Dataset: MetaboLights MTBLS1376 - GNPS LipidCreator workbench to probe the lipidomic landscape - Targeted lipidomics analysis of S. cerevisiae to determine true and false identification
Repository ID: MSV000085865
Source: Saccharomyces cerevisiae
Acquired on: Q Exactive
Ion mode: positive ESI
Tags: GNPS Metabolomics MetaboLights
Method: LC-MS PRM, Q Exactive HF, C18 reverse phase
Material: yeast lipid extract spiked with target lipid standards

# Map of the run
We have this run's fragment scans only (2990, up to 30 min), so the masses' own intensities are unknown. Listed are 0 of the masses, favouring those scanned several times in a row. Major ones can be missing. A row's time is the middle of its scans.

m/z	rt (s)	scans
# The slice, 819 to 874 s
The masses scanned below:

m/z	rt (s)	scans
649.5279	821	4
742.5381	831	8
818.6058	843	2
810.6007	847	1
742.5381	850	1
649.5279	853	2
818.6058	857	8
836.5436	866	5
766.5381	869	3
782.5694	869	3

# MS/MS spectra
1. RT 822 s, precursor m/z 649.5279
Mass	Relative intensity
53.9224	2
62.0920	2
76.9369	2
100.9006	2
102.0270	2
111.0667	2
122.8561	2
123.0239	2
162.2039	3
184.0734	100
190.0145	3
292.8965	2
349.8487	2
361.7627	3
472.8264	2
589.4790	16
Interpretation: SM 30:0;O2, C35H73N2O6P, [M+H]+; sphingomyelin by its class-specific fragments. Sum composition; the individual chains are not resolved.
Assigned peaks:
- m/z 184.0734 C5H15NO4P+

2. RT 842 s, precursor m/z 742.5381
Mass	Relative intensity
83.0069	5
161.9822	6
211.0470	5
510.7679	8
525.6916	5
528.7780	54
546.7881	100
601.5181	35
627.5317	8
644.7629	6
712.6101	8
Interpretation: PE 36:3, C41H76NO8P, [M+H]+; phosphatidylethanolamine by its class-specific fragments.
Assigned peaks:
- m/z 601.5181 C39H69O4+

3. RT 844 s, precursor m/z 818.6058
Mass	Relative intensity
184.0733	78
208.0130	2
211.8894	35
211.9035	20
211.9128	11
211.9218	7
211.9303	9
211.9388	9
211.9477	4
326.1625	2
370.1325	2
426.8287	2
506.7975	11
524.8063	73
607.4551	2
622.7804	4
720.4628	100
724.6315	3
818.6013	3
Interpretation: [M+H]+ of PC O-40:7, C48H84NO7P (rule-based lipid annotation). Sum composition; the individual chains are not resolved.
Assigned peaks:
- m/z 818.6013 precursor
- m/z 184.0733 C5H15NO4P+

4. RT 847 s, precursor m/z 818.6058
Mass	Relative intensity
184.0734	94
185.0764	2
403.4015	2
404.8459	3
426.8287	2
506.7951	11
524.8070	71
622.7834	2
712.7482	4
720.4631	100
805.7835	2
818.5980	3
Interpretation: [M+H]+ of PC O-40:7, C48H84NO7P (rule-based lipid annotation). Only the total of carbons and double bonds is known.
Assigned peaks:
- m/z 818.5980 precursor
- m/z 184.0734 C5H15NO4P+

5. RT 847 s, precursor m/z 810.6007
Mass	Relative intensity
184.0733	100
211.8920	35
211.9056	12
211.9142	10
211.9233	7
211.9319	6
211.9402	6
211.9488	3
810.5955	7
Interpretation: Lipid: PC 38:4 (C46H84NO8P, [M+H]+). Only the total of carbons and double bonds is known.
Assigned peaks:
- m/z 810.5955 precursor
- m/z 184.0733 C5H15NO4P+

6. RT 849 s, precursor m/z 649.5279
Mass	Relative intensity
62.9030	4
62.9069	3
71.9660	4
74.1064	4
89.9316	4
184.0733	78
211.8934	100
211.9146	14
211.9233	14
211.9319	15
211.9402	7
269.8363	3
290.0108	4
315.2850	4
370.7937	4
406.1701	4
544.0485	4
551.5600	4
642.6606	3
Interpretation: Fragments are those of a sphingomyelin. Mass fits SM 30:0;O2, C35H73N2O6P, as [M+H]+. Sum composition; the individual chains are not resolved.
Assigned peaks:
- m/z 184.0733 C5H15NO4P+

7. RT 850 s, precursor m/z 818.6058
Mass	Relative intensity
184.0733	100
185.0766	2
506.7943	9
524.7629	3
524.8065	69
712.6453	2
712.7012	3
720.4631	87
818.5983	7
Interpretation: [M+H]+ of PC O-40:7, C48H84NO7P (rule-based lipid annotation).
Assigned peaks:
- m/z 818.5983 precursor
- m/z 184.0733 C5H15NO4P+

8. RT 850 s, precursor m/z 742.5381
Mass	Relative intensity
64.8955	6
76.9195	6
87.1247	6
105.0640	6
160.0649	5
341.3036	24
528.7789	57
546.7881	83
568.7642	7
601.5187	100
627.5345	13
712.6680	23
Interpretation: Level 3: PE 36:3 | C41H76NO8P | [M+H]+. Sum composition; the individual chains are not resolved.
Assigned peaks:
- m/z 601.5187 C39H69O4+

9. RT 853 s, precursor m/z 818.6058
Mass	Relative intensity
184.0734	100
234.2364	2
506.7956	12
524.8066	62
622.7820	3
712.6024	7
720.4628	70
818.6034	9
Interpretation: Lipid: PC O-40:7 (C48H84NO7P, [M+H]+). Sum composition; the individual chains are not resolved.
Assigned peaks:
- m/z 818.6034 precursor
- m/z 184.0734 C5H15NO4P+

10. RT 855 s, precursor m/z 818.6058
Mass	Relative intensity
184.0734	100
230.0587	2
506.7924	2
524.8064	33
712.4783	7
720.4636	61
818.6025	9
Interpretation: Lipid: PC O-40:7 (C48H84NO7P, [M+H]+). Only the total of carbons and double bonds is known.
Assigned peaks:
- m/z 818.6025 precursor
- m/z 184.0734 C5H15NO4P+

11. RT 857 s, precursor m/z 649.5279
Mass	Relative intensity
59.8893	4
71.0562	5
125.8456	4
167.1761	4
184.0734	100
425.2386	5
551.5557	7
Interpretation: Level 3: SM 30:0;O2 | C35H73N2O6P | [M+H]+. Sum composition; the individual chains are not resolved.
Assigned peaks:
- m/z 184.0734 C5H15NO4P+

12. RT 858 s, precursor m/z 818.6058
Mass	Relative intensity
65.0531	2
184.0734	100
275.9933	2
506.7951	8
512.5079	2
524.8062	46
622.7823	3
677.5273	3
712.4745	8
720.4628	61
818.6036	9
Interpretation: Level 3: PC O-40:7 | C48H84NO7P | [M+H]+.
Assigned peaks:
- m/z 818.6036 precursor
- m/z 184.0734 C5H15NO4P+

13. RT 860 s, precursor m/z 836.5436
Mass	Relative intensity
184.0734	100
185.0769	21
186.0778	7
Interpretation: Ion C46H79NO10P+, likely [M+H]+ of C46H78NO10P; structure open. Confidence 0.96.
Assigned peaks:
- m/z 184.0734 C5H15NO4P+

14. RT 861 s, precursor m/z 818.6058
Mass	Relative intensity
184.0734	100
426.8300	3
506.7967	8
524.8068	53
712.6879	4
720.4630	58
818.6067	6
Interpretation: Lipid: PC O-40:7 (C48H84NO7P, [M+H]+).
Assigned peaks:
- m/z 818.6067 precursor
- m/z 184.0734 C5H15NO4P+

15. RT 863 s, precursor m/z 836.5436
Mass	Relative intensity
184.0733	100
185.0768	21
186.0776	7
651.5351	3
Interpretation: Ion C46H79NO10P+, likely [M+H]+ of C46H78NO10P; structure open. Confidence 0.96. Class: Glycerophospholipids.
Assigned peaks:
- m/z 184.0733 C5H15NO4P+

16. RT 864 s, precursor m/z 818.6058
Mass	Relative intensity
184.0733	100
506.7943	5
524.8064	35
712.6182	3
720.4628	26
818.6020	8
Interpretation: [M+H]+ of PC O-40:7, C48H84NO7P (rule-based lipid annotation). Only the total of carbons and double bonds is known.
Assigned peaks:
- m/z 818.6020 precursor
- m/z 184.0733 C5H15NO4P+

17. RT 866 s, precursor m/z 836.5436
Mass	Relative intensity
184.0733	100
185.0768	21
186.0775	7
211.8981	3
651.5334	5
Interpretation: Ion C46H79NO10P+, likely [M+H]+ of C46H78NO10P; structure open. Confidence 0.96. Class: Glycerophospholipids.
Assigned peaks:
- m/z 184.0733 C5H15NO4P+

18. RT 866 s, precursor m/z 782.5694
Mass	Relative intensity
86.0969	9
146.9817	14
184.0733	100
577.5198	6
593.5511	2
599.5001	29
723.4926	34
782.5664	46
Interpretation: Ion formula C42H82NNaO8P+; adduct and structure open. Confidence 0.97.
Assigned peaks:
- m/z 782.5664 precursor
- m/z 723.4926 C39H73NaO8P+ (loss of C3H9N)
- m/z 599.5001 C37H68NaO4+
- m/z 577.5198 C37H69O4+
- m/z 146.9817 C2H5NaO4P+
- m/z 86.0969 C5H12N+

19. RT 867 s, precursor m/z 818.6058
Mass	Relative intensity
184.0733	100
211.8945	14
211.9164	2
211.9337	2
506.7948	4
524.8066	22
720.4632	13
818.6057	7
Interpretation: Level 3: PC O-40:7 | C48H84NO7P | [M+H]+.
Assigned peaks:
- m/z 818.6057 precursor
- m/z 184.0733 C5H15NO4P+

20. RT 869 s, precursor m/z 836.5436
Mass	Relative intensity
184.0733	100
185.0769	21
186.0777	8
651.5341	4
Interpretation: Ion C46H79NO10P+, likely [M+H]+ of C46H78NO10P; structure open. Confidence 0.96.
Assigned peaks:
- m/z 184.0733 C5H15NO4P+

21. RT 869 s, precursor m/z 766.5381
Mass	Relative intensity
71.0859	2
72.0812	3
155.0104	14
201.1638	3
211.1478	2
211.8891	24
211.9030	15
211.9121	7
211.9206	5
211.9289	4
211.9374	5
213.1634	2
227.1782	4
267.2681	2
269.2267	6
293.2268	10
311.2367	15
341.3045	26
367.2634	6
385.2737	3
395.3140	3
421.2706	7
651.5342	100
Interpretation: Ion formula C43H77NO8P+; adduct and structure open. Confidence 0.97.
Assigned peaks:
- m/z 651.5342 C39H74NO4P+•
- m/z 421.2706 C21H42O6P+
- m/z 367.2634 C25H35O2+
- m/z 341.3045 C21H41O3+
- m/z 311.2367 C22H31O+
- m/z 293.2268 C22H29+
- m/z 269.2267 C20H29+
- m/z 155.0104 C3H8O5P+

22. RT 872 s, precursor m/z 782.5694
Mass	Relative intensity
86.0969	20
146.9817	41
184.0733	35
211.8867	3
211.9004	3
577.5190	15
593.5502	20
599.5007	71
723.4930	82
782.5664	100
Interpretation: [M+Na]+ of PC 34:1, C42H82NO8P. Confidence 0.94.
Assigned peaks:
- m/z 782.5664 precursor
- m/z 723.4930 C39H73NaO8P+ (loss of C3H9N)
- m/z 599.5007 C37H68NaO4+
- m/z 577.5190 C37H69O4+
- m/z 146.9817 C2H5NaO4P+
- m/z 86.0969 C5H12N+

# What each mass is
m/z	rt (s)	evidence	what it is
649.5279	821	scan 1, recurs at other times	SM 30:0;O2, C35H73N2O6P [M+H]+ (perhaps background, or a peak's tail)
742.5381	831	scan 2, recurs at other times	PE 36:3, C41H76NO8P [M+H]+ (perhaps background, or a peak's tail)
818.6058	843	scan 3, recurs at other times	PC O-40:7, C48H84NO7P [M+H]+ (perhaps background, or a peak's tail)
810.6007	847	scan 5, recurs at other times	PC 38:4, C46H84NO8P [M+H]+ (perhaps background, or a peak's tail)
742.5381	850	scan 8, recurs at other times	PE 36:3, C41H76NO8P [M+H]+ (perhaps background, or a peak's tail)
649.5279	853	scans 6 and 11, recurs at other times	SM 30:0;O2, C35H73N2O6P [M+H]+ (perhaps background, or a peak's tail)
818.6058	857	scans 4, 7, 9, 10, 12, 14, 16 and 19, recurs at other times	PC O-40:7, C48H84NO7P [M+H]+ (perhaps background, or a peak's tail)
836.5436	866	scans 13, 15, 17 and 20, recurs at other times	probably C46H78NO10P [M+H]+ (perhaps background, or a peak's tail)
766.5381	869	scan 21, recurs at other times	C43H77NO8P+ (perhaps background, or a peak's tail)
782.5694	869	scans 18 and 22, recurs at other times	PC 34:1, C42H82NO8P [M+Na]+ (perhaps background, or a peak's tail)